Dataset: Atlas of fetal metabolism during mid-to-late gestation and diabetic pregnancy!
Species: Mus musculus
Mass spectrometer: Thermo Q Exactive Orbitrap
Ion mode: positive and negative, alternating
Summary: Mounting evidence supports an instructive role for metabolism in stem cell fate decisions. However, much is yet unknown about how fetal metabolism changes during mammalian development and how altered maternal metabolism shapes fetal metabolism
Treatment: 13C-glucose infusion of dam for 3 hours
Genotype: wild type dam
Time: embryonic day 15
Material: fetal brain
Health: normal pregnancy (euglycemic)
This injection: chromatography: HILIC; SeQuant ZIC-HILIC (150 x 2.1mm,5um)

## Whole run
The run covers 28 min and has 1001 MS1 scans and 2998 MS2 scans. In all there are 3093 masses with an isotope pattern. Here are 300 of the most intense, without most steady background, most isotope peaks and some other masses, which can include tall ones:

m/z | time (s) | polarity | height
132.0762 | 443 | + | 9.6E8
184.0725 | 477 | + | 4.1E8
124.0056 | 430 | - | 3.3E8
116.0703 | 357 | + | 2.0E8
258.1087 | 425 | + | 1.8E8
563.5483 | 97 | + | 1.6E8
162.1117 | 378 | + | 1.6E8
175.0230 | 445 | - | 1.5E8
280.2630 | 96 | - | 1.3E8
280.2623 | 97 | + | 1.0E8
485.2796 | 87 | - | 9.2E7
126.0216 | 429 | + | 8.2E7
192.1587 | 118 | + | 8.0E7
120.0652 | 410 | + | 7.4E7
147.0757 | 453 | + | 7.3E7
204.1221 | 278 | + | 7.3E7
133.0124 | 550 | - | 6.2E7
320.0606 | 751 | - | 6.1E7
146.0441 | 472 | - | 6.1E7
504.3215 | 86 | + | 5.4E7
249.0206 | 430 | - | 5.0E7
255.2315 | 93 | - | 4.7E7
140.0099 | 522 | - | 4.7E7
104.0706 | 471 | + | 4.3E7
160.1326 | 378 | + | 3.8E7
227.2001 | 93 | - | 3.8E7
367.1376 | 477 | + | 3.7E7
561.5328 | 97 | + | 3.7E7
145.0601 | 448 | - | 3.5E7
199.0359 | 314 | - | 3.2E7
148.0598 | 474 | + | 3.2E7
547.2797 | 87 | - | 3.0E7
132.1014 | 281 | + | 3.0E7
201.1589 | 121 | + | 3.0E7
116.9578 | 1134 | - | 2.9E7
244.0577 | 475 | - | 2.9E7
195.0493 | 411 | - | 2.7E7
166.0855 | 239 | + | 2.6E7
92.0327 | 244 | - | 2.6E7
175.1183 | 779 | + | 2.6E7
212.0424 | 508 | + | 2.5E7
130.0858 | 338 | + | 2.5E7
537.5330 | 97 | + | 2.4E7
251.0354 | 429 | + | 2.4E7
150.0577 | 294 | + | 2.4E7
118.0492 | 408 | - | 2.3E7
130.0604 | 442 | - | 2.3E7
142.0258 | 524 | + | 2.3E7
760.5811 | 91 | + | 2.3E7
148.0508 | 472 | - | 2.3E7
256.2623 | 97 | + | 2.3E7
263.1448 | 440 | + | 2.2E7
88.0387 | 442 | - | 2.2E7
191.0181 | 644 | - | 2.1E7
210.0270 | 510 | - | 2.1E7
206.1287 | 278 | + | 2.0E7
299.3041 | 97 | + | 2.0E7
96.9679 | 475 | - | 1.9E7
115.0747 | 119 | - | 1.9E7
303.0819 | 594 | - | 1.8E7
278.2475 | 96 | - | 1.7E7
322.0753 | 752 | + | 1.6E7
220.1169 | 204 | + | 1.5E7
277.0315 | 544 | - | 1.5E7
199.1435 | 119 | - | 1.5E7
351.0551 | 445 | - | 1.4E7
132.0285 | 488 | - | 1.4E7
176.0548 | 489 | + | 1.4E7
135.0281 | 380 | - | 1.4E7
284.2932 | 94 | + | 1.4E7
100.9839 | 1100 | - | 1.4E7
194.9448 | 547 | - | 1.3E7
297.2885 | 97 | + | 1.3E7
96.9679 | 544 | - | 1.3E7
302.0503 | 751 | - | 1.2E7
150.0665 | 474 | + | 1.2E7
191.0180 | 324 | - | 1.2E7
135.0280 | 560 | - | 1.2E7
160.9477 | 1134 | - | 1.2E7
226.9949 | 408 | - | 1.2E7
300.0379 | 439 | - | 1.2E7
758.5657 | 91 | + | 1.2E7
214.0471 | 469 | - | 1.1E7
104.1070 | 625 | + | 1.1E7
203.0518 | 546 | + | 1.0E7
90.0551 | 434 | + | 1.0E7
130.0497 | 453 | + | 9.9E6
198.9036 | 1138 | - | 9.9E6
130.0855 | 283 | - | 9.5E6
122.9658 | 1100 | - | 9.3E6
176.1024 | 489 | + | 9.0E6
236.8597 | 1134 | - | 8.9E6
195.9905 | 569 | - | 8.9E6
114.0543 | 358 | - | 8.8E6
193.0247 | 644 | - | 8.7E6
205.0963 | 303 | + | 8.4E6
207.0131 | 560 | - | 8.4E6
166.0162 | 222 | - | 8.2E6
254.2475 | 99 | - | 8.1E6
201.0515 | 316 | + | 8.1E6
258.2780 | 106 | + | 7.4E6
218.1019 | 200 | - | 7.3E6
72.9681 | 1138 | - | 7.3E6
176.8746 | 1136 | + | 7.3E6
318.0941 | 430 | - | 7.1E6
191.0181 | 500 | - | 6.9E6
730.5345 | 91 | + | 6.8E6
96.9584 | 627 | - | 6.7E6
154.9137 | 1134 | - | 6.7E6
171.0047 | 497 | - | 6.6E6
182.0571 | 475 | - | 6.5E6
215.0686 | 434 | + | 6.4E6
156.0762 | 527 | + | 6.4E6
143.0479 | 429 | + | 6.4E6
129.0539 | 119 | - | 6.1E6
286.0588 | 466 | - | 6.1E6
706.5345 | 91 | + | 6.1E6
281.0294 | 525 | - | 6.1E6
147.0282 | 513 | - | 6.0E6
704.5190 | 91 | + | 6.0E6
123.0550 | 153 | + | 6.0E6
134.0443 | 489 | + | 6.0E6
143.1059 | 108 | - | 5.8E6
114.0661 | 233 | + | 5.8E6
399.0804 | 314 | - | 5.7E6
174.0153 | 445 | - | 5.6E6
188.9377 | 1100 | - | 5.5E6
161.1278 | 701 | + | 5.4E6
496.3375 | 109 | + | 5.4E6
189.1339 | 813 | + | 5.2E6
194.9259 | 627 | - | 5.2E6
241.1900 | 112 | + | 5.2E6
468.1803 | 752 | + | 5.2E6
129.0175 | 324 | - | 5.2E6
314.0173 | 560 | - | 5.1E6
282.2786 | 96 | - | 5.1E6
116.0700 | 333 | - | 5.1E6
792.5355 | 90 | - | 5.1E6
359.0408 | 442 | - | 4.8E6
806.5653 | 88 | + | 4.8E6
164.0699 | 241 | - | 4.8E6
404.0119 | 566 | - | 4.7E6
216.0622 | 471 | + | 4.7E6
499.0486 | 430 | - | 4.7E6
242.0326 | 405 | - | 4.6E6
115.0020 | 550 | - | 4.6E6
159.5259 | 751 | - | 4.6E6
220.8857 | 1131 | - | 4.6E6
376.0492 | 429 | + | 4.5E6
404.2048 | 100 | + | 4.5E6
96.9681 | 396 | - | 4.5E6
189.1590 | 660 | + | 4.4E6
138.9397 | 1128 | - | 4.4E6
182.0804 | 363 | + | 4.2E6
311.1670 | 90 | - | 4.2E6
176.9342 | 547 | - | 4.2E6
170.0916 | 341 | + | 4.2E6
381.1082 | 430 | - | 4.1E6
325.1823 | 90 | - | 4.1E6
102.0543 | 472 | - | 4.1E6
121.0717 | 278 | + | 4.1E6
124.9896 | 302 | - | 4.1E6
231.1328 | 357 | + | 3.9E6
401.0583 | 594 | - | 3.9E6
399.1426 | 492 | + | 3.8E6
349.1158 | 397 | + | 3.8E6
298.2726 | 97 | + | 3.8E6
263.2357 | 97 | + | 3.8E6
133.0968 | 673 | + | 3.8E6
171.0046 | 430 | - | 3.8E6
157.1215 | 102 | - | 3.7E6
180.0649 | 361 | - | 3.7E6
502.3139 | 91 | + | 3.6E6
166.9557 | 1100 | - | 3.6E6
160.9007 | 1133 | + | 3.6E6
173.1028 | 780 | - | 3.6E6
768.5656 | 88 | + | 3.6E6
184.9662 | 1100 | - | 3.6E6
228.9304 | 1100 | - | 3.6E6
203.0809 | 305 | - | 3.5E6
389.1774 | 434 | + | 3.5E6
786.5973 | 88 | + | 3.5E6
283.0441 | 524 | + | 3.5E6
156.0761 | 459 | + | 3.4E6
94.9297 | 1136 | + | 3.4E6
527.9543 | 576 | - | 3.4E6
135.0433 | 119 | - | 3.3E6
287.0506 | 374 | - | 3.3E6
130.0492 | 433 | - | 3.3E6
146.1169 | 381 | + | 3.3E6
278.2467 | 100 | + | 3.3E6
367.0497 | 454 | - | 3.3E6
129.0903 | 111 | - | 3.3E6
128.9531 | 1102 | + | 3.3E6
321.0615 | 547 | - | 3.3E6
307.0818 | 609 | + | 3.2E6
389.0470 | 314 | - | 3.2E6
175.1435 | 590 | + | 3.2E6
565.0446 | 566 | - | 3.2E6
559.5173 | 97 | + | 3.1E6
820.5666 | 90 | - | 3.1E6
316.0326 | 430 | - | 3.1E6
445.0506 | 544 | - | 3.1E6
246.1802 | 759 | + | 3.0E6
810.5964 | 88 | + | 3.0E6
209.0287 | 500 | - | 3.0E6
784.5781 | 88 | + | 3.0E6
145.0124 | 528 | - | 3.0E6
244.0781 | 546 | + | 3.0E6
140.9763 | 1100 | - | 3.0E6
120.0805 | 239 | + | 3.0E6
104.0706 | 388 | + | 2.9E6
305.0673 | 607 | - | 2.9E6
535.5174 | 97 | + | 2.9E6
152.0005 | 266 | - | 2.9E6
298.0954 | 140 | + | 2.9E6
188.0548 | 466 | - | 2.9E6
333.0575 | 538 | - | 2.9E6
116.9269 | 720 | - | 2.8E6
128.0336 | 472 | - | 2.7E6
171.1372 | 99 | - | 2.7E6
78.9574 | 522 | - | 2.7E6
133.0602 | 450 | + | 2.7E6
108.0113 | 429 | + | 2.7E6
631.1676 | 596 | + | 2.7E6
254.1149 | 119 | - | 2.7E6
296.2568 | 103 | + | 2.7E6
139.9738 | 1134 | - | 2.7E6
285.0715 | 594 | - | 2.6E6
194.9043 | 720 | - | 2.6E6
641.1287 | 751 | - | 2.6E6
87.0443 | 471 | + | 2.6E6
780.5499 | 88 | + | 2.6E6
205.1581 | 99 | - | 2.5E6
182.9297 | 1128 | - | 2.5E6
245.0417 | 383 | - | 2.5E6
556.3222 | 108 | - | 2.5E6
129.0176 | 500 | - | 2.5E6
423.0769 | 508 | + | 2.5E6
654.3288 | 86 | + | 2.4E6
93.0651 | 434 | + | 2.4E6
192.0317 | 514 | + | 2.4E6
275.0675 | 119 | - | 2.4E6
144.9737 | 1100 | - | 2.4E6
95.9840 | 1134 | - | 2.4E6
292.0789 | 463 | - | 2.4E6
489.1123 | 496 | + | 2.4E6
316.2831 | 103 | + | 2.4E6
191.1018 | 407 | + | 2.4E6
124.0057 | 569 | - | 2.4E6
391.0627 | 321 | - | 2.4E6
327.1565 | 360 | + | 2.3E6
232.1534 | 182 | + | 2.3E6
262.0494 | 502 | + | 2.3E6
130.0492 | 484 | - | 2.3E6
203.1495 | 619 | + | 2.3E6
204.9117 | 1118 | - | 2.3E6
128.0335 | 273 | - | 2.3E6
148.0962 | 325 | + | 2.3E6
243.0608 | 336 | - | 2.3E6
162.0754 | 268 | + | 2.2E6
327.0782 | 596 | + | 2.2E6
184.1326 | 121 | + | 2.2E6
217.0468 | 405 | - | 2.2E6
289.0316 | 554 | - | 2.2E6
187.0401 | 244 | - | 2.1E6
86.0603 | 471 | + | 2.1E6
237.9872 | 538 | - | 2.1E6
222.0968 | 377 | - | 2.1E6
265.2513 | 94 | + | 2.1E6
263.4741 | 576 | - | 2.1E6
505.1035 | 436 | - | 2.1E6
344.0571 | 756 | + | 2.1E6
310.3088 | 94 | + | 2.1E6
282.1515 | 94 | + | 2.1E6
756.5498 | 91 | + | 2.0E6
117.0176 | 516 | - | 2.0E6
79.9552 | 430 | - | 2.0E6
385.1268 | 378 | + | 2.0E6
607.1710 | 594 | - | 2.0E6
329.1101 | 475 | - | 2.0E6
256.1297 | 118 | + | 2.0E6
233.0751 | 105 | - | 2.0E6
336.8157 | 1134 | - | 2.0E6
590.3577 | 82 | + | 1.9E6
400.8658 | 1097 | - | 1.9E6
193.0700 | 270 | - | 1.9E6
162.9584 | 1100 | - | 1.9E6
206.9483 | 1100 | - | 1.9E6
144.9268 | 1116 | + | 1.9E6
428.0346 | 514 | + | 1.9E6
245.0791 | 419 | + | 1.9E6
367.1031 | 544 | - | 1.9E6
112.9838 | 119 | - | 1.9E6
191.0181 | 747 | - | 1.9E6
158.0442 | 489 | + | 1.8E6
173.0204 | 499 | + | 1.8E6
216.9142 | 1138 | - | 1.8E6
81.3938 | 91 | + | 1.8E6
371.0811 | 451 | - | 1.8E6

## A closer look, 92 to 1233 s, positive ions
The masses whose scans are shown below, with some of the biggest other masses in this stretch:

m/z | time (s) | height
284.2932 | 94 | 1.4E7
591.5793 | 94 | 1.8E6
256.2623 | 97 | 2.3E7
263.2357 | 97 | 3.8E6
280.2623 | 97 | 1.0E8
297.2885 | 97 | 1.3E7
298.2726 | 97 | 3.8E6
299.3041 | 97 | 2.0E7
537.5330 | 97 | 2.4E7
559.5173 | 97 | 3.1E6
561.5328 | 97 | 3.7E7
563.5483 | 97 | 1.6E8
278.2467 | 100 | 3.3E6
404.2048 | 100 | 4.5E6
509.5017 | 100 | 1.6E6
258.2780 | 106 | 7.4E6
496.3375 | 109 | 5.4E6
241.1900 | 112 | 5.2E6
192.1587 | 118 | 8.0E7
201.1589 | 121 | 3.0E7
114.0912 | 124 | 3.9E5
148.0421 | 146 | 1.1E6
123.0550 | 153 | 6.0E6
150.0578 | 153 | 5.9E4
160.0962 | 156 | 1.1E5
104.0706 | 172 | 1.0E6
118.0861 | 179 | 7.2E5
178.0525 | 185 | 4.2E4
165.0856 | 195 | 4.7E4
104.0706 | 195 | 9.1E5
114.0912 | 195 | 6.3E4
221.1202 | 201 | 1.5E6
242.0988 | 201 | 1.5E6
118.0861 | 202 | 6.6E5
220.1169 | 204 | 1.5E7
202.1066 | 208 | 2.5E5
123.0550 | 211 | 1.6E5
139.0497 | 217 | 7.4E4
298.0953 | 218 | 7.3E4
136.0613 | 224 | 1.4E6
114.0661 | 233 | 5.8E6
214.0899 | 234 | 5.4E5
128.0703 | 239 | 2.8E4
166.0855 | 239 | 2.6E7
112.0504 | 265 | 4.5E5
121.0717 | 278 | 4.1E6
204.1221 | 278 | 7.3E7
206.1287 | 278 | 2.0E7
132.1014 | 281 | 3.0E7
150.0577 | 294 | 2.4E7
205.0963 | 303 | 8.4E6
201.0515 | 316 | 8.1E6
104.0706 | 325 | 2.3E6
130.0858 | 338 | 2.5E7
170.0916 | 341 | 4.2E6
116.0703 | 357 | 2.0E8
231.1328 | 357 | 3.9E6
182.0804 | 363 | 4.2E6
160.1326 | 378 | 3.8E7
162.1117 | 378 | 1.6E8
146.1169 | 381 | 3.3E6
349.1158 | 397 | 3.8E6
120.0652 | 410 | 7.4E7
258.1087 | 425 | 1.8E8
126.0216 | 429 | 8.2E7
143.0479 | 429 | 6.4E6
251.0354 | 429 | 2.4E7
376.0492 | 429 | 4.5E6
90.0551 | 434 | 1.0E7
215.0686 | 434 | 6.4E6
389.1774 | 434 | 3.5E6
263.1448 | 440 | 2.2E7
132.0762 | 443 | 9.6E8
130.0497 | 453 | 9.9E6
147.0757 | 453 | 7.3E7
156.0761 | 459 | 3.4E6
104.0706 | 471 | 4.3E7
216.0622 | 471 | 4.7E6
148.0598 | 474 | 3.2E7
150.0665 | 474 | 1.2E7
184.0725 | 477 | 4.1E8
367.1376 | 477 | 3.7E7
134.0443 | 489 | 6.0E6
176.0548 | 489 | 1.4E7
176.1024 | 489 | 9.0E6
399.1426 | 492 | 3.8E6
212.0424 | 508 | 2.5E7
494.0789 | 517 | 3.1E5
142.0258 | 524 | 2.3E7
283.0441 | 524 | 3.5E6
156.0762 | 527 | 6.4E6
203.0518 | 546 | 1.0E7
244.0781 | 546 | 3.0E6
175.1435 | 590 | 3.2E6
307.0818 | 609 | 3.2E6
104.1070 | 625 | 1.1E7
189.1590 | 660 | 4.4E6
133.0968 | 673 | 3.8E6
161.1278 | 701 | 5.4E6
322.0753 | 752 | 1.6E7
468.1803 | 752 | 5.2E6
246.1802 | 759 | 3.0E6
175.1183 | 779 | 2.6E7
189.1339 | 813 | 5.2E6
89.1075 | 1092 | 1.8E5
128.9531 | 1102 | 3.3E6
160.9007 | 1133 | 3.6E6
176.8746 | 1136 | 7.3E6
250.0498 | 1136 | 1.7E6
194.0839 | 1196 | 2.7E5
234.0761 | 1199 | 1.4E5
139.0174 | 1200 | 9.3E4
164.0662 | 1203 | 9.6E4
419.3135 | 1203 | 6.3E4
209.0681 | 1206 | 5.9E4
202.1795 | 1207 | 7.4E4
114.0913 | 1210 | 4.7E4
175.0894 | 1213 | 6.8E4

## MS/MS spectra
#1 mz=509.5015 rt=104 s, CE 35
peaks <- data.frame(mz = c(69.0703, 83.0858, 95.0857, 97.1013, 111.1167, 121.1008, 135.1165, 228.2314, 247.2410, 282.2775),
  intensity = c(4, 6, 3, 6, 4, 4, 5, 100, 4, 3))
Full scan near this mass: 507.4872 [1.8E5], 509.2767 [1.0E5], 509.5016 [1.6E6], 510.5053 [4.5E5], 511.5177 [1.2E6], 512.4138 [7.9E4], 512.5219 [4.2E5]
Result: Best ion formula, uncertain: C32H65N2O2+. Likely class: Fatty Acyls.
Annotated peaks:
83.0858: C6H11+
97.1013: C7H13+
135.1165: C10H15+
228.2314: C14H30NO+
247.2410: C18H31+

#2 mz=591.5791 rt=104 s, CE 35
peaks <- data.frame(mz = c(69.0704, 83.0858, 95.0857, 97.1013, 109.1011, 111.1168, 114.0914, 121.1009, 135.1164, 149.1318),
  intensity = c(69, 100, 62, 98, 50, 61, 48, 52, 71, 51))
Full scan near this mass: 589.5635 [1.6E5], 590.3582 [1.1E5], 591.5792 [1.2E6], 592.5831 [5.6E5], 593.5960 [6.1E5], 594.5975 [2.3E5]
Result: Best ion formula, uncertain: C38H75N2O2+.
Annotated peaks:
69.0704: C5H9+
83.0858: C6H11+
95.0857: C7H11+
97.1013: C7H13+
109.1011: C8H13+
111.1168: C8H15+
114.0914: C6H12NO+
121.1009: C9H13+
135.1164: C10H15+
149.1318: C11H17+

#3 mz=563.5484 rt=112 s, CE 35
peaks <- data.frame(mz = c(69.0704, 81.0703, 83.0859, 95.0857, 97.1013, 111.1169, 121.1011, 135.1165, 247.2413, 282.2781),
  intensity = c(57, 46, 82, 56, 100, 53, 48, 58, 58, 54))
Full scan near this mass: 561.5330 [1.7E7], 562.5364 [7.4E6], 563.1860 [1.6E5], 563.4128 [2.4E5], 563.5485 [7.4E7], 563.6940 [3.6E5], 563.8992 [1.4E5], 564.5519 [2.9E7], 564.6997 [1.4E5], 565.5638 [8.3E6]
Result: The ion is C36H71N2O2+. This scan alone may not settle the call.
Annotated peaks:
69.0704: C5H9+
81.0703: C6H9+
83.0859: C6H11+
95.0857: C7H11+
97.1013: C7H13+
111.1169: C8H15+
121.1011: C9H13+
135.1165: C10H15+
247.2413: C18H31+
282.2781: C18H36NO+

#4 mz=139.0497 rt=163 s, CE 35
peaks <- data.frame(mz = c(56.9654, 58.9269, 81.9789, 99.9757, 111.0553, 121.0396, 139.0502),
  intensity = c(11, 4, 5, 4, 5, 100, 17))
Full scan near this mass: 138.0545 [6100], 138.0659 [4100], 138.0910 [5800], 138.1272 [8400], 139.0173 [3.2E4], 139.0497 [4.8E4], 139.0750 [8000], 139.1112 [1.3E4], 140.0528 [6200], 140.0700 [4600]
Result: Likely formula C6H6N2O2 ([M+H]+, ion C6H7N2O2+). The spectrum may be mixed.
Annotated peaks:
111.0553: C5H7N2O+ (CO lost)
121.0396: C6H5N2O+ (H2O lost)
139.0502: C6H7N2O2+ (precursor)
Ranked candidates for C6H6N2O2 [M+H]+:
Urocanic acid, O=C(O)C=Cc1cnc[nH]1, p=46%
2-aminonicotinic acid, Nc1ncccc1C(=O)O, p=8%
Nicoxamat, O=C(NO)c1cccnc1, p=8%
something else, p=38%

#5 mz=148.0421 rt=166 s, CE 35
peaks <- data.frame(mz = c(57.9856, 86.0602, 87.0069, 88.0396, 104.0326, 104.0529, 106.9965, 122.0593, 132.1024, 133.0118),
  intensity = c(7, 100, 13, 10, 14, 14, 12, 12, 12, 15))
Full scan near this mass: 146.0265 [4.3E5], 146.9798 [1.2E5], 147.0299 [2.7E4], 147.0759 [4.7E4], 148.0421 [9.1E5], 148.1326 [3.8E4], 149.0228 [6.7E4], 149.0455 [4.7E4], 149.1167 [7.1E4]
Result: The ion is C5H10NO2S+. This scan alone may not settle the call.
Annotated peaks:
86.0602: C4H8NO+ (CH2OS lost)
88.0396: C3H6NO2+ (C2H4S lost)
104.0529: C4H10NS+ (CO2 lost)

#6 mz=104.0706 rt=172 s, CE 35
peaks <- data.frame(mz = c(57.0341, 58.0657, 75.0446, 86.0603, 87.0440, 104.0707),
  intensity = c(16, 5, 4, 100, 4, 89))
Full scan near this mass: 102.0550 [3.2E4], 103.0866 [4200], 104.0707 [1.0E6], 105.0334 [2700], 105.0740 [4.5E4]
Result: [M+H]+ of C4H9NO2; a weak lead is 3-aminoisobutanoic acid, CC(CN)C(=O)O or something close to it.
Annotated peaks:
57.0341: C3H5O+ (CH5NO lost)
58.0657: C3H8N+ (CH2O2 lost)
75.0446: C3H7O2+ (CH3N lost)
86.0603: C4H8NO+ (H2O lost)
87.0440: C4H7O2+ (NH3 lost)
104.0707: C4H10NO2+ (precursor)
Ranked candidates for C4H9NO2 [M+H]+:
3-aminoisobutanoic acid, CC(CN)C(=O)O, p=40%
something else, p=60%

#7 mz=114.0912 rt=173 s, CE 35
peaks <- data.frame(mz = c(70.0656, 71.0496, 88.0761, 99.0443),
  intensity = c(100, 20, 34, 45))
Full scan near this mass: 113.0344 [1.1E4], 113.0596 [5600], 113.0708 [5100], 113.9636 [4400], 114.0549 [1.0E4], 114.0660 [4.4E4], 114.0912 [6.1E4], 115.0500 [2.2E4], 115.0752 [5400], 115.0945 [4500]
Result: The ion is C6H12NO+. The spectrum may be mixed.
Annotated peaks:
70.0656: C4H8N+ (C2H4O lost)
71.0496: C4H7O+ (C2H5N lost)
88.0761: C4H10NO+ (C2H2 lost)
Ranked candidates for C6H13NO2 [M+H-H2O]+:
4-(2-Hydroxyethyl)morpholine, OCCN1CCOCC1, p=26%
something else, p=74%

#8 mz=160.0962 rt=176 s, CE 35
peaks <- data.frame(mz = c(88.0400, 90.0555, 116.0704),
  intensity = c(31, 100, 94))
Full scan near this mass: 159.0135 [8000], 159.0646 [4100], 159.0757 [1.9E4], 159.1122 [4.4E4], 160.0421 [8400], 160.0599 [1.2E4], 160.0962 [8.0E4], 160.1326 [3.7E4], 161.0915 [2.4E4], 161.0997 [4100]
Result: Likely formula C7H13NO3 ([M+H]+, ion C7H14NO3+). Likely class: Carboxylic acids and derivatives.
Annotated peaks:
88.0400: C3H6NO2+ (C4H8O lost)
90.0555: C3H8NO2+ (C4H6O lost)
116.0704: C5H10NO2+ (C2H4O lost)

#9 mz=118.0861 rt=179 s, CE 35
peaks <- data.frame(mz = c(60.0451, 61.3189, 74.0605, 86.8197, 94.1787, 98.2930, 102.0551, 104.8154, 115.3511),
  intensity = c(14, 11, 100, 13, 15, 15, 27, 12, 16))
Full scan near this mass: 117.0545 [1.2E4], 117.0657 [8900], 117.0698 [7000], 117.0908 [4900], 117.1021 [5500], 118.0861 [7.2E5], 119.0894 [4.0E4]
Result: The ion is C5H12NO2+.
Annotated peaks:
60.0451: C2H6NO+ (C3H6O lost)
74.0605: C3H8NO+ (C2H4O lost)
102.0551: C4H8NO2+ (CH4 lost)

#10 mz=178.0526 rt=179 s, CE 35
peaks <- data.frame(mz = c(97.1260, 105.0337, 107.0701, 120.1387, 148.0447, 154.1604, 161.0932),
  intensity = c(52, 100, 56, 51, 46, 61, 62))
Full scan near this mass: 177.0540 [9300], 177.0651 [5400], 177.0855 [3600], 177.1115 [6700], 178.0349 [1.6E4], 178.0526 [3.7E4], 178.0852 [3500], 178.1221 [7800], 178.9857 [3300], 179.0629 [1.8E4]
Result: Best ion formula, uncertain: C6H12NO3S+. This scan alone may not settle the call. Much of the strong signal is not assigned to this ion.

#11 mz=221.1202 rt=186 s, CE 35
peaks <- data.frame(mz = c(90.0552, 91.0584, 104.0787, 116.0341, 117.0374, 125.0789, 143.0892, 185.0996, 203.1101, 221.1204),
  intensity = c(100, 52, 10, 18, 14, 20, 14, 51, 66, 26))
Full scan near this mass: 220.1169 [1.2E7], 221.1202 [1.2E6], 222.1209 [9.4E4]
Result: The ion is C9H18NO5+. What was isolated is the M+1 isotope of that ion.

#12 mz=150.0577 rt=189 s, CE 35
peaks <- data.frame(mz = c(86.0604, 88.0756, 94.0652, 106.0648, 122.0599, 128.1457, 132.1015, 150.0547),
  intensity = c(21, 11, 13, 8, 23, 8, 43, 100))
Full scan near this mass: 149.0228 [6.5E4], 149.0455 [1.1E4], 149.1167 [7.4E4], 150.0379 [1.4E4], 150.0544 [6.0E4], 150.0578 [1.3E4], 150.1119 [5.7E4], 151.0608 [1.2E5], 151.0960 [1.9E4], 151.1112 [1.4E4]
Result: Low-mass fragments fit 88.0756 C4H10NO+, 86.0604 C4H8NO+. No confident formula. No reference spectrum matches. The spectrum may be mixed.

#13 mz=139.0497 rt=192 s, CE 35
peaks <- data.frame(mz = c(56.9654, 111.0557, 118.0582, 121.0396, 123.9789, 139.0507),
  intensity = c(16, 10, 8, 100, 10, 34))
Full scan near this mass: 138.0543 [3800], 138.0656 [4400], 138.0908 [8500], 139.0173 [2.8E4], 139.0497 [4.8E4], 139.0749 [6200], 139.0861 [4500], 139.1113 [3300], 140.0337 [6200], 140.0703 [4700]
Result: Likely formula C6H6N2O2 ([M+H]+, ion C6H7N2O2+).
Annotated peaks:
111.0557: C5H7N2O+ (CO lost)
121.0396: C6H5N2O+ (H2O lost)
139.0507: C6H7N2O2+ (precursor)
Ranked candidates for C6H6N2O2 [M+H]+:
Urocanic acid, O=C(O)C=Cc1cnc[nH]1, p=32%
2-aminonicotinic acid, Nc1ncccc1C(=O)O, p=11%
Nicoxamat, O=C(NO)c1cccnc1, p=10%
O=C(CO)c1cnccn1 (in silico), p=3%
something else, p=44%

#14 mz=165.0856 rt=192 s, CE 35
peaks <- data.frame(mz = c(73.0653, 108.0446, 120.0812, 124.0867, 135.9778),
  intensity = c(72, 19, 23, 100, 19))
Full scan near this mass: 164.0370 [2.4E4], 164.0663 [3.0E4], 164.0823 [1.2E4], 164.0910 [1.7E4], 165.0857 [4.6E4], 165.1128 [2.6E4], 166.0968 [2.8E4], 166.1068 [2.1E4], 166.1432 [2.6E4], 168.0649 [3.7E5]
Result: No confident formula. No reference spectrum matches.

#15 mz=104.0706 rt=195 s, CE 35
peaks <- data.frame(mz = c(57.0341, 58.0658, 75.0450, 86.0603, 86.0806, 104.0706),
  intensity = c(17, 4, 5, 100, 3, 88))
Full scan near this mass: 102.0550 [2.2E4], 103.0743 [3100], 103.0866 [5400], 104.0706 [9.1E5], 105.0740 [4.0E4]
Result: [M+H]+ of C4H9NO2; a weak lead is 3-aminoisobutanoic acid, CC(CN)C(=O)O or something close to it.
Annotated peaks:
57.0341: C3H5O+ (CH5NO lost)
86.0603: C4H8NO+ (H2O lost)
104.0706: C4H10NO2+ (precursor)
Ranked candidates for C4H9NO2 [M+H]+:
3-aminoisobutanoic acid, CC(CN)C(=O)O, p=39%
something else, p=61%

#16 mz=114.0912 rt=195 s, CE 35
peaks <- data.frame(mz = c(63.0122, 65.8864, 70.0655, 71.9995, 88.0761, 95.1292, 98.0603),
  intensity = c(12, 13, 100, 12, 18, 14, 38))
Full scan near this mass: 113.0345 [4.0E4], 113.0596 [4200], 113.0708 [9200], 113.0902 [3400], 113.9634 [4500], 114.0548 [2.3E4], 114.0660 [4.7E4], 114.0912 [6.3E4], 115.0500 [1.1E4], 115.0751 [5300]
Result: Likely formula C6H11NO ([M+H]+, ion C6H12NO+). The spectrum may be mixed.
Annotated peaks:
70.0655: C4H8N+ (C2H4O lost)
88.0761: C4H10NO+ (C2H2 lost)
98.0603: C5H8NO+ (CH4 lost)
Ranked candidates for C6H11NO [M+H]+:
2,4,5-trimethyl-2,5-dihydro-1,3-oxazole, CC1=NC(C)OC1C, p=25%
something else, p=75%

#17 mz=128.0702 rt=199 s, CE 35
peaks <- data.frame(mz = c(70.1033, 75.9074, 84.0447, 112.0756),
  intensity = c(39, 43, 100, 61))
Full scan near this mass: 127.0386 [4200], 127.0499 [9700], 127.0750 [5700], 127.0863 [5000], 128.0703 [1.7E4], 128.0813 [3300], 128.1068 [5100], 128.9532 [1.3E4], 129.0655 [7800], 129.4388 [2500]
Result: Likely formula C6H9NO2 ([M+H]+, ion C6H10NO2+).

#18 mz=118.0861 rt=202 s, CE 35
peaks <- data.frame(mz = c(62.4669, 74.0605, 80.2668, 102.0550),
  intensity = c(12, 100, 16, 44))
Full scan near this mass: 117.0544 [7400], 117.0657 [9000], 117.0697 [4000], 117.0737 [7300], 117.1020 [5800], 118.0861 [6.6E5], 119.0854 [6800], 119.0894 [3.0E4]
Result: The ion is C5H12NO2+.
Annotated peaks:
74.0605: C3H8NO+ (C2H4O lost)
102.0550: C4H8NO2+ (CH4 lost)

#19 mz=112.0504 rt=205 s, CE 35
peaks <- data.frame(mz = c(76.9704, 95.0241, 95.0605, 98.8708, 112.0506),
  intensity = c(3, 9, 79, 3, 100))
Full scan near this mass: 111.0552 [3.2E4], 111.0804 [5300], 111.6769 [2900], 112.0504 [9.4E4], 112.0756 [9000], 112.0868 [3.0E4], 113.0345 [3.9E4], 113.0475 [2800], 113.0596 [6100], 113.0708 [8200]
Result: Best ion formula, uncertain: C4H6N3O+.

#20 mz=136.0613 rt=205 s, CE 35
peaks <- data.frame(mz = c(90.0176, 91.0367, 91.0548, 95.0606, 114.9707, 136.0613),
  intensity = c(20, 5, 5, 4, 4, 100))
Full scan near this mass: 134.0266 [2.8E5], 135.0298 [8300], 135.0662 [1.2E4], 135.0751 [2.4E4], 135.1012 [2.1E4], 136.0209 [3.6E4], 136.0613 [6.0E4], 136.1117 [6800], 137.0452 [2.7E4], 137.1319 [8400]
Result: Best ion formula, uncertain: C5H6N5+.

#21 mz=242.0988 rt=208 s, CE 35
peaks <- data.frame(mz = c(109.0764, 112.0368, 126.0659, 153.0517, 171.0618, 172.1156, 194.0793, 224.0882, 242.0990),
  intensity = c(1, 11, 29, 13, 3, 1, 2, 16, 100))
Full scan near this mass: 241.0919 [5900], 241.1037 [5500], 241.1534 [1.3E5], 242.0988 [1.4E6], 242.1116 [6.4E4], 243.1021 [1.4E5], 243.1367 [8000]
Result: Tentatively pantothenic acid, CC(C)(CO)C(O)C(=O)NCCC(=O)O (C9H17NO5, [M+Na]+). Likely class: Organooxygen compounds.
Annotated peaks:
112.0368: C3H7NNaO2+ (C6H10O3 lost)
153.0517: C6H10NaO3+ (C3H7NO2 lost)
171.0618: C6H12NaO4+ (C3H5NO lost)
194.0793: C8H13NNaO3+ (CH4O2 lost)
224.0882: C9H15NNaO4+ (H2O lost)
242.0990: C9H17NNaO5+ (precursor)
Ranked candidates for C9H17NO5 [M+Na]+:
pantothenic acid, CC(C)(CO)C(O)C(=O)NCCC(=O)O, p=68%
CC(C)(CO)C(O)C(=O)OCCC(N)=O, p=5%
3-[(2,4-dihydroxy-4-methylpentanoyl)amino]propanoic acid, CC(C)(O)CC(O)C(=O)NCCC(=O)O, p=4%
something else, p=23%

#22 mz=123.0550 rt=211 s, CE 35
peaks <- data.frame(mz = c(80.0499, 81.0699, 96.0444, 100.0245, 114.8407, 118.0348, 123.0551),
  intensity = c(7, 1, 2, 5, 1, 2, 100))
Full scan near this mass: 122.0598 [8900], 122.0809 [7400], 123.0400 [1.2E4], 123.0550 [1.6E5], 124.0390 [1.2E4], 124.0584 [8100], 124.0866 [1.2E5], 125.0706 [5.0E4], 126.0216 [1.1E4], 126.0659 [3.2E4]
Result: Best ion formula, uncertain: C6H7N2O+. This scan alone may not settle the call.

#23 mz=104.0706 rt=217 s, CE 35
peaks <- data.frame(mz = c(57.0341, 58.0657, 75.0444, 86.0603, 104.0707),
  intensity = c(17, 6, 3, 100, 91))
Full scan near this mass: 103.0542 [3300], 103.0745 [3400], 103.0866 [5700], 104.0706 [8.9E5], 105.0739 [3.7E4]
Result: [M+H]+ of C4H9NO2; a weak lead is 3-aminoisobutanoic acid, CC(CN)C(=O)O or something close to it.
Annotated peaks:
57.0341: C3H5O+ (CH5NO lost)
58.0657: C3H8N+ (CH2O2 lost)
86.0603: C4H8NO+ (H2O lost)
104.0707: C4H10NO2+ (precursor)
Ranked candidates for C4H9NO2 [M+H]+:
3-aminoisobutanoic acid, CC(CN)C(=O)O, p=40%
something else, p=60%

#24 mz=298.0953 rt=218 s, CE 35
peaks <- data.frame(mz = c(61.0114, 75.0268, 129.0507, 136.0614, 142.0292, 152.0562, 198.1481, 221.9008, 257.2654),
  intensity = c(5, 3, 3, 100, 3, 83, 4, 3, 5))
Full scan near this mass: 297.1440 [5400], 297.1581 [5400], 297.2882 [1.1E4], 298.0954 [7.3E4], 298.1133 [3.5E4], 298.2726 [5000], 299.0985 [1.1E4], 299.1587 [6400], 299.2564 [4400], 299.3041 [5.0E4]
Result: The ion is C11H16N5O3S+. This scan alone may not settle the call.
Annotated peaks:
61.0114: C2H5S+
136.0614: C5H6N5+ (C6H10O3S lost)
152.0562: C5H6N5O+ (C6H10O2S lost)
Ranked candidates for C11H15N5O3S [M+H]+:
5'-methylthioadenosine, CSCC1OC(n2cnc3c(N)ncnc32)C(O)C1O, p=24%
CSC1C(O)C(CO)OC1n1cnc2c(N)ncnc21, p=5%
something else, p=71%

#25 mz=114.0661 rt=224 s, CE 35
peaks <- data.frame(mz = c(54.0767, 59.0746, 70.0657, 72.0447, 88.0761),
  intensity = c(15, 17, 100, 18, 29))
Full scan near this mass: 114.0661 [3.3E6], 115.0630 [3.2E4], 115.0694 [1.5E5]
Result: Likely formula C4H7N3O ([M+H]+, ion C4H8N3O+).

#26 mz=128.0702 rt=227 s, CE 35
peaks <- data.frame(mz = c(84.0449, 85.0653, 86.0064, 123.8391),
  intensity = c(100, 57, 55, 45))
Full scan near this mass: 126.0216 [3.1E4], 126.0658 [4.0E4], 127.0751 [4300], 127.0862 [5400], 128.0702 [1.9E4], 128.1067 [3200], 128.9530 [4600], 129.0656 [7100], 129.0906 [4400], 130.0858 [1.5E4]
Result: Likely formula C6H9NO2 ([M+H]+, ion C6H10NO2+).
Annotated peaks:
84.0449: C4H6NO+ (C2H4O lost)
85.0653: C5H9O+ (HNCO lost)

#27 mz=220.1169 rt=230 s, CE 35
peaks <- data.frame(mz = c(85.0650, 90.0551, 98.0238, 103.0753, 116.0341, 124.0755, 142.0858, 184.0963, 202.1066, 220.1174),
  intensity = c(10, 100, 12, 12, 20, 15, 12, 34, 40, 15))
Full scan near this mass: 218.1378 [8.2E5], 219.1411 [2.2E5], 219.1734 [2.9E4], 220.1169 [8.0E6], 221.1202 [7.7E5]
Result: This mass peaks at the same time as that of scan 21, and together they fit one molecule, C9H17NO5, as [M+Na]+ there and [M+H]+ here. Putatively pantothenic acid (C9H17NO5, [M+H]+): CC(C)(CO)C(O)C(=O)NCCC(=O)O. Belongs to Organic oxygen compounds > Organooxygen compounds.
Annotated peaks:
85.0650: C5H9O+ (C4H9NO4 lost)
90.0551: C3H8NO2+ (C6H10O3 lost)
98.0238: C4H4NO2+
103.0753: C5H11O2+ (C4H7NO3 lost)
116.0341: C4H6NO3+ (C5H12O2 lost)
124.0755: C7H10NO+
142.0858: C7H12NO2+ (C2H6O3 lost)
184.0963: C9H14NO3+ (2 H2O lost)
202.1066: C9H16NO4+ (H2O lost)
220.1174: C9H18NO5+ (precursor)

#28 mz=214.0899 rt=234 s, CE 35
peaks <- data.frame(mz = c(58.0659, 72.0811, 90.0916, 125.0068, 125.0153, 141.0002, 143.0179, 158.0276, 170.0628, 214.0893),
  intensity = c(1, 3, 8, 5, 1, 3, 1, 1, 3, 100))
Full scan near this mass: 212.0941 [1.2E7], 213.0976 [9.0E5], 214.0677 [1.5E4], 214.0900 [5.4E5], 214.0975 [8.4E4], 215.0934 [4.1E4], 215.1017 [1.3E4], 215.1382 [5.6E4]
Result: Best ion formula, uncertain: C7H18NO4S+. What was isolated is the M+2 isotope of that ion.

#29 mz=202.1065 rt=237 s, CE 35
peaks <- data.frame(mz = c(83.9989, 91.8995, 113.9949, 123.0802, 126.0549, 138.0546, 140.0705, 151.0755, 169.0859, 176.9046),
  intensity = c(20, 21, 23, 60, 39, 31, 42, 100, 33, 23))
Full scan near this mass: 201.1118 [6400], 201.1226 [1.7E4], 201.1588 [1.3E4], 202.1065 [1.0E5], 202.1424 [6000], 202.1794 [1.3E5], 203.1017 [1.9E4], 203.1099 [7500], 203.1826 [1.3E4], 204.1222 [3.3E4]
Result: Elutes with scan 27, which has this ion among its fragments, so it may be a piece formed before the scan. Going by this scan only: The ion is C9H16NO4+. The spectrum may be mixed.

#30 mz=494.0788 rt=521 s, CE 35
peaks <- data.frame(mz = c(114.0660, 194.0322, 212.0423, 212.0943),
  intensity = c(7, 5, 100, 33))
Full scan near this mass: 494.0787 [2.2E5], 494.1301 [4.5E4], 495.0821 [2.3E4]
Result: Tentative formulas, best first: C16H21N3O13P+, score 0.14. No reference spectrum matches.

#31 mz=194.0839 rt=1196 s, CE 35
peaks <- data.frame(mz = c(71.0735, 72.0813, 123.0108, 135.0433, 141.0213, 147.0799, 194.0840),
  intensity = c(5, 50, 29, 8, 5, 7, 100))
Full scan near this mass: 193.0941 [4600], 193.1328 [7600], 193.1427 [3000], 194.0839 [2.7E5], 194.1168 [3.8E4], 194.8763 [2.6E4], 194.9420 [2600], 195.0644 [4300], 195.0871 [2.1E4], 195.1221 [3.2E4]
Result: Best ion formula, uncertain: C7H16NO3S+.
Annotated peaks:
72.0813: C4H10N+ (C3H6O3S lost)
123.0108: C3H7O3S+ (C4H9N lost)
194.0840: C7H16NO3S+ (precursor)

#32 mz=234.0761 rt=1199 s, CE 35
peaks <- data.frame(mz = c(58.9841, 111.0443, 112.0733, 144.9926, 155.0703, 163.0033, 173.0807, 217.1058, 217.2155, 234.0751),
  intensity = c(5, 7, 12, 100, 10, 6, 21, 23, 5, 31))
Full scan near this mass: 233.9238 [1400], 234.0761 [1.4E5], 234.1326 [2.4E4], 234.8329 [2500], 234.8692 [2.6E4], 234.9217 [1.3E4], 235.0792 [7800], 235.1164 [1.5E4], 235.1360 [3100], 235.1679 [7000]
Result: Tentatively C[N+](C)(CCO)CCCS(=O)(=O)[O-] (C7H17NO4S, [M+Na]+). Likely class: Organic sulfonic acids and derivatives.
Annotated peaks:
111.0443: C6H7O2+
112.0733: C4H11NNaO+ (C3H6O3S lost)
144.9926: C3H6NaO3S+ (C4H11NO lost)
163.0033: C3H8NaO4S+ (C4H9N lost)
234.0751: C7H17NNaO4S+ (precursor)
Ranked candidates for C7H17NO4S [M+Na]+:
C[N+](C)(CCO)CCCS(=O)(=O)[O-], p=58%
something else, p=42%

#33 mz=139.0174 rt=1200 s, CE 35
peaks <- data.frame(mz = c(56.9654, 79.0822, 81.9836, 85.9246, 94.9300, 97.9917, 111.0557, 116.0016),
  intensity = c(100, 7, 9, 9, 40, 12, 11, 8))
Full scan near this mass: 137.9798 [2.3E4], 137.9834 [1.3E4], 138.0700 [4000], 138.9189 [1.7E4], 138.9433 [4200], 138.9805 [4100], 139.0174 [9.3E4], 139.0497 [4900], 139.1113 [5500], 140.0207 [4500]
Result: Reads as inorganic or metal-containing ion.

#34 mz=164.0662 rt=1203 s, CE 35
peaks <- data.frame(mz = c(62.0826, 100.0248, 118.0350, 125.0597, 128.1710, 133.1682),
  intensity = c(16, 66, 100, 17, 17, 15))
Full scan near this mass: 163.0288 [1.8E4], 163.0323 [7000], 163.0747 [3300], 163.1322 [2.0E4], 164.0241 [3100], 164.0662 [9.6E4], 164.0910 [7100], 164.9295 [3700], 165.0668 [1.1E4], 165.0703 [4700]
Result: Likely magnesium adduct ion: MgC6H10N3O+. This scan alone may not settle the call.

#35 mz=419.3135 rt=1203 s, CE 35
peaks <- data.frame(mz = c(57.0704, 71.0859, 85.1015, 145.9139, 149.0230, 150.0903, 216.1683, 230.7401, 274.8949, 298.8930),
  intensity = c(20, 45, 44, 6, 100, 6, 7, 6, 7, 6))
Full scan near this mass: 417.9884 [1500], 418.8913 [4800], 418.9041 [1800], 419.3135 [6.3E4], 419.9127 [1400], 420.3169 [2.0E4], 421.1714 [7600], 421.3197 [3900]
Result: Likely formula C26H42O4 ([M+H]+, ion C26H43O4+). Likely class: Benzene and substituted derivatives.
Annotated peaks:
57.0704: C4H9+
71.0859: C5H11+
85.1015: C6H13+
149.0230: C8H5O3+

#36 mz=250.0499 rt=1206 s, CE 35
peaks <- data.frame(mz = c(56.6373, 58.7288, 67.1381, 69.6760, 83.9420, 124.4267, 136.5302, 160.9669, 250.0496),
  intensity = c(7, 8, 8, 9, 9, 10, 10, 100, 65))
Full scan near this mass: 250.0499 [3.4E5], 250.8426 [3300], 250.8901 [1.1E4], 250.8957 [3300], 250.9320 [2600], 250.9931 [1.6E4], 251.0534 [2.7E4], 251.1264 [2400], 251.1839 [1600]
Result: The ion is C7H17KNO4S+. Another ion of the same compound would help confirm this.
Annotated peaks:
160.9669: C3H6KO3S+ (C4H11NO lost)
250.0496: C7H17KNO4S+ (precursor)

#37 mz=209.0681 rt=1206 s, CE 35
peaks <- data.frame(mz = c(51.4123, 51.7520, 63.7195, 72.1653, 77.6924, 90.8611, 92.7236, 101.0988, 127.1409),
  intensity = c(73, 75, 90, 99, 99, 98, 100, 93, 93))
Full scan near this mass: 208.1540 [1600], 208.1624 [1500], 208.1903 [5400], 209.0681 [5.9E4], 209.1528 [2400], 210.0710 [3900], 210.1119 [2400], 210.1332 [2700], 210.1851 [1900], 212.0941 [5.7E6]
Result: Best ion formula, uncertain: C8H14KN2O2+. Another ion of the same compound would help confirm this. Much of the strong signal is not assigned to this ion.

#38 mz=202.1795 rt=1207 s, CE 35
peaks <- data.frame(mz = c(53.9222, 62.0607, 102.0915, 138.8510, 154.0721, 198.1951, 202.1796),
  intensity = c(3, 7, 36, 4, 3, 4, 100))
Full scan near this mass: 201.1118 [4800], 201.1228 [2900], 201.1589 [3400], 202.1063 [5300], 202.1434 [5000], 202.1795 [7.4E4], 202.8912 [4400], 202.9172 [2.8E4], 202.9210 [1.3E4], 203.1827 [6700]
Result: Likely 4-Hydroxy-1-(2-hydroxyethyl)-2,2,6,6-tetramethylpiperidine, CC1(C)CC(O)CC(C)(C)N1CCO (C11H23NO2, [M+H]+).
Annotated peaks:
62.0607: C2H8NO+ (C9H16O lost)
102.0915: C5H12NO+ (C6H12O lost)
202.1796: C11H24NO2+ (precursor)
Ranked candidates for C11H23NO2 [M+H]+:
4-Hydroxy-1-(2-hydroxyethyl)-2,2,6,6-tetramethylpiperidine, CC1(C)CC(O)CC(C)(C)N1CCO, p=75%
something else, p=25%

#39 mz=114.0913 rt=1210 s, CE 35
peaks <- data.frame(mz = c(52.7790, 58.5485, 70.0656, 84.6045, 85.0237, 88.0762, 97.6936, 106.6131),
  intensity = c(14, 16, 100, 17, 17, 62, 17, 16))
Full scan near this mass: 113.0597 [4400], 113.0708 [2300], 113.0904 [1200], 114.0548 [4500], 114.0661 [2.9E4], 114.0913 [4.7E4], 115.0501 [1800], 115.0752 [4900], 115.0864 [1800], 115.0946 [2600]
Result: Likely formula C6H11NO ([M+H]+, ion C6H12NO+).
Annotated peaks:
70.0656: C4H8N+ (C2H4O lost)
88.0762: C4H10NO+ (C2H2 lost)
Ranked candidates for C6H11NO [M+H]+:
2,4,5-trimethyl-2,5-dihydro-1,3-oxazole, CC1=NC(C)OC1C, p=26%
something else, p=74%

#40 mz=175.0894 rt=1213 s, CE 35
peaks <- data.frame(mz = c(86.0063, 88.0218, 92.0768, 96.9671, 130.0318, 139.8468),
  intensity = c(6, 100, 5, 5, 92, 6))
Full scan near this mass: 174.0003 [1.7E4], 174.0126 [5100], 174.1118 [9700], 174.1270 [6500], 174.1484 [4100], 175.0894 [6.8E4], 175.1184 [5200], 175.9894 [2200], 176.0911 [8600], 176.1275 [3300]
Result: Tentatively N,N-dimethylmorpholine-4-carbothioamide, CN(C)C(=S)N1CCOCC1 (C7H14N2OS, [M+H]+).
Annotated peaks:
86.0063: C3H4NS+ (C4H11NO lost)
88.0218: C3H6NS+ (C4H9NO lost)
130.0318: C5H8NOS+ (C2H7N lost)
Ranked candidates for C7H14N2OS [M+H]+:
N,N-dimethylmorpholine-4-carbothioamide, CN(C)C(=S)N1CCOCC1, p=59%
something else, p=41%

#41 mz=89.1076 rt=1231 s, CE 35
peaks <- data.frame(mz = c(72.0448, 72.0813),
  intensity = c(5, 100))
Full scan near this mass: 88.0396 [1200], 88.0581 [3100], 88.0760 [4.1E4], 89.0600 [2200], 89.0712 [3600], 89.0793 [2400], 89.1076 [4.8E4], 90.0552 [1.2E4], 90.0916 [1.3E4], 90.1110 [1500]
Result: [M+H]+ of C4H12N2; a weak lead is Putrescine, NCCCCN or something close to it. Likely class: Organonitrogen compounds.
Annotated peaks:
72.0813: C4H10N+ (NH3 lost)
Ranked candidates for C4H12N2 [M+H]+:
Putrescine, NCCCCN, p=46%
something else, p=54%

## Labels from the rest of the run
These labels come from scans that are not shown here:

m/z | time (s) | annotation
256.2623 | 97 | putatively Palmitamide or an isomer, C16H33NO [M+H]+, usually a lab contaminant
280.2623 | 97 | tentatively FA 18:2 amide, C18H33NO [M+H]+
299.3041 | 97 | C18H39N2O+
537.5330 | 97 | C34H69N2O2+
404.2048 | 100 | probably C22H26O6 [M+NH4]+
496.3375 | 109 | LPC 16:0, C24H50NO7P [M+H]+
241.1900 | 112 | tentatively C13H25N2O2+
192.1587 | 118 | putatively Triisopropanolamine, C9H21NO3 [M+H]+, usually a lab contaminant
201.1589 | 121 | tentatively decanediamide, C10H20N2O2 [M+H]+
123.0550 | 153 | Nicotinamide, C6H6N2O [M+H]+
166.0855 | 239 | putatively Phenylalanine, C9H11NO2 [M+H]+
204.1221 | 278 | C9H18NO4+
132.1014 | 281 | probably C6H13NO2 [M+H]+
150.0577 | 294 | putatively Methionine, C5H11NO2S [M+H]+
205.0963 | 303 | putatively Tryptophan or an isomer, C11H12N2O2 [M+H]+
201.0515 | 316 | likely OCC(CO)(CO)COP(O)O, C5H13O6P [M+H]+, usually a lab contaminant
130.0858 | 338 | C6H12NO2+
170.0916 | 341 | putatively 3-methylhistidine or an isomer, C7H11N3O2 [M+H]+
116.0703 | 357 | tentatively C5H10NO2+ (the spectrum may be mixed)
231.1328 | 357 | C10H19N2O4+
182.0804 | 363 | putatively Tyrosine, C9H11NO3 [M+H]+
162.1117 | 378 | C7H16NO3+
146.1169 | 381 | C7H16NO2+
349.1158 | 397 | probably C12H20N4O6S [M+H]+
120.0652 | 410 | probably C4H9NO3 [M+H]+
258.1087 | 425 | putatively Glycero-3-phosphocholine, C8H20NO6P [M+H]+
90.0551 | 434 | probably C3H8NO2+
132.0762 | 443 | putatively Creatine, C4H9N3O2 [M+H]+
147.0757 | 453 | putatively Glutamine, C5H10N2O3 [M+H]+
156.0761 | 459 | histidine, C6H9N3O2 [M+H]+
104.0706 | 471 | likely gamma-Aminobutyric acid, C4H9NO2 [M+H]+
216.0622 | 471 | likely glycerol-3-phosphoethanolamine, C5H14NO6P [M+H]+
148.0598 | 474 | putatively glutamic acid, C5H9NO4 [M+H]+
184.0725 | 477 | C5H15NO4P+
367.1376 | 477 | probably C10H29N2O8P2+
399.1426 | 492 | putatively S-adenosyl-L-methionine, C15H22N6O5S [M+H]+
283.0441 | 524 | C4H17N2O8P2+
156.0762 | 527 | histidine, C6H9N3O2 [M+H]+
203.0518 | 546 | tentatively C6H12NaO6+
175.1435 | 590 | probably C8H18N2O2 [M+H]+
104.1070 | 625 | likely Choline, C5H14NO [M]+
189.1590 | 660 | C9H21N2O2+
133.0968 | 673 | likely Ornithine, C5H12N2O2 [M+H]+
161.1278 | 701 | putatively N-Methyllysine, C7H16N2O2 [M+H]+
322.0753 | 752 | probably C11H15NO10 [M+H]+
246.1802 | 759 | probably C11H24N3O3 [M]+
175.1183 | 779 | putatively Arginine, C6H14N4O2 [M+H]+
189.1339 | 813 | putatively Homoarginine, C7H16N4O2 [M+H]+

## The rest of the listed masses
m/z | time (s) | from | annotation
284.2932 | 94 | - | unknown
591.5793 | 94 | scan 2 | tentatively C38H75N2O2+
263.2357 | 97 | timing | probably [M+H-NH3]+ of the molecule that gives 280.2623 (tentatively FA 18:2 amide)
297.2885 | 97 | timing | probably [M+NH4]+ of the molecule that gives 280.2623 (tentatively FA 18:2 amide)
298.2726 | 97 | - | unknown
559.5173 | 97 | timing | probably [2M+H]+ of the molecule that gives 280.2623 (tentatively FA 18:2 amide)
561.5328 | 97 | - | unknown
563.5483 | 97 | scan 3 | probably C36H71N2O2+
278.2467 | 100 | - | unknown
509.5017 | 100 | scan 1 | tentatively C32H65N2O2+
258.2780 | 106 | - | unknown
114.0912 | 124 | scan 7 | C6H12NO+ (the spectrum may be mixed)
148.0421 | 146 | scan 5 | probably C5H10NO2S+
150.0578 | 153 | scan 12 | unknown
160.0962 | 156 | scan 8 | probably C7H13NO3 [M+H]+
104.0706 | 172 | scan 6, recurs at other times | tentatively 3-aminoisobutanoic acid or an isomer, C4H9NO2 [M+H]+ (perhaps background, or a peak's tail)
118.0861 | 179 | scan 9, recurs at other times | C5H12NO2+ (perhaps background, or a peak's tail)
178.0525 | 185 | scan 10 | tentatively C6H12NO3S+ (the spectrum may be mixed)
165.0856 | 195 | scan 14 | unknown
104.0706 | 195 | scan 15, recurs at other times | tentatively 3-aminoisobutanoic acid or an isomer, C4H9NO2 [M+H]+ (perhaps background, or a peak's tail)
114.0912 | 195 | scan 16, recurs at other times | probably C6H11NO [M+H]+ (the spectrum may be mixed) (perhaps background, or a peak's tail)
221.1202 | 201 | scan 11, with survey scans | probably an isotope peak of 220.1169
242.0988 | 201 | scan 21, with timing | probably [M+Na]+ of the molecule that gives 220.1169 (putatively pantothenic acid)
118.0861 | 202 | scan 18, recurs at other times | C5H12NO2+ (perhaps background, or a peak's tail)
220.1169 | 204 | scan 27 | putatively pantothenic acid, C9H17NO5 [M+H]+
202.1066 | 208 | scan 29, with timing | C9H16NO4+, probably an in-source fragment of the molecule that gives 220.1169 (putatively pantothenic acid)
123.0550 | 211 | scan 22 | tentatively C6H7N2O+
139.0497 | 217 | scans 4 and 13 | probably C6H6N2O2 [M+H]+ (the spectrum may be mixed)
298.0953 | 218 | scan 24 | probably C11H16N5O3S+
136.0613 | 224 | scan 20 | tentatively C5H6N5+
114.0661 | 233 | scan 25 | probably C4H7N3O [M+H]+
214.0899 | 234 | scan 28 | perhaps an isotope peak of C7H18NO4S+
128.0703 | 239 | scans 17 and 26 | probably C6H9NO2 [M+H]+
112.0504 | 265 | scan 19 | tentatively C4H6N3O+
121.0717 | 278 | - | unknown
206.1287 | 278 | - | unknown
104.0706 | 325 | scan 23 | tentatively 3-aminoisobutanoic acid or an isomer, C4H9NO2 [M+H]+
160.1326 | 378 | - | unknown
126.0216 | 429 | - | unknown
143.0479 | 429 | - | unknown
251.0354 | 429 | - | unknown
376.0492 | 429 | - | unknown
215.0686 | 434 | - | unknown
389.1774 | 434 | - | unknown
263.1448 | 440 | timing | probably [2M+H]+ of the molecule that gives 132.0762 (putatively Creatine)
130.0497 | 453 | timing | probably [M+H-NH3]+ of the molecule that gives 147.0757 (putatively Glutamine)
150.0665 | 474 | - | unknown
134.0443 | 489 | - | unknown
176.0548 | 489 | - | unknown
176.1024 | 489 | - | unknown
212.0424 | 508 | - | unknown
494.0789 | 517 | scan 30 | unknown
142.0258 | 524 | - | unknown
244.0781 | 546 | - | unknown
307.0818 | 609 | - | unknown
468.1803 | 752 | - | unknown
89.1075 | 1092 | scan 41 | tentatively Putrescine or an isomer, C4H12N2 [M+H]+
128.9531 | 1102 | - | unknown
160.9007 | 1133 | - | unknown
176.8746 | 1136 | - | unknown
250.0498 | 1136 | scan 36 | probably C7H17KNO4S+
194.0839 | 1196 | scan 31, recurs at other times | tentatively C7H16NO3S+ (perhaps background, or a peak's tail)
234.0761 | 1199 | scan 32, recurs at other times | tentatively C[N+](C)(CCO)CCCS(=O)(=O)[O-], C7H17NO4S [M+Na]+, usually a lab contaminant (perhaps background, or a peak's tail)
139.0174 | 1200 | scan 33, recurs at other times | probably an inorganic or metal-containing ion (perhaps background, or a peak's tail)
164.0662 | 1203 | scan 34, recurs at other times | probably a magnesium adduct ion (perhaps background, or a peak's tail)
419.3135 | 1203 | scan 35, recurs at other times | probably C26H42O4 [M+H]+ (perhaps background, or a peak's tail)
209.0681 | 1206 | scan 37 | tentatively C8H14KN2O2+ (the spectrum may be mixed)
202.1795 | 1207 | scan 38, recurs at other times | likely 4-Hydroxy-1-(2-hydroxyethyl)-2,2,6,6-tetramethylpiperidine, C11H23NO2 [M+H]+, usually a lab contaminant (perhaps background, or a peak's tail)
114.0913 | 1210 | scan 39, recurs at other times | probably C6H11NO [M+H]+ (perhaps background, or a peak's tail)
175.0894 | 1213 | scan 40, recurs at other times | tentatively N,N-dimethylmorpholine-4-carbothioamide, C7H14N2OS [M+H]+ (perhaps background, or a peak's tail)

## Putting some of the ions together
- At 97 s, 4 masses probably come from one molecule, tentatively FA 18:2 amide (C18H33NO): 280.2623 [M+H]+, 297.2885 [M+NH4]+, 559.5173 [2M+H]+ and 263.2357 [M+H-NH3]+.
- At 204 s, 3 masses probably come from one molecule, putatively pantothenic acid (C9H17NO5): 220.1169 [M+H]+, 242.0988 [M+Na]+ and 202.1066 fragment.
- At 443 s, 2 masses probably come from one molecule, putatively Creatine (C4H9N3O2): 132.0762 [M+H]+ and 263.1448 [2M+H]+.
- At 453 s, 2 masses probably come from one molecule, putatively Glutamine (C5H10N2O3): 147.0757 [M+H]+ and 130.0497 [M+H-NH3]+.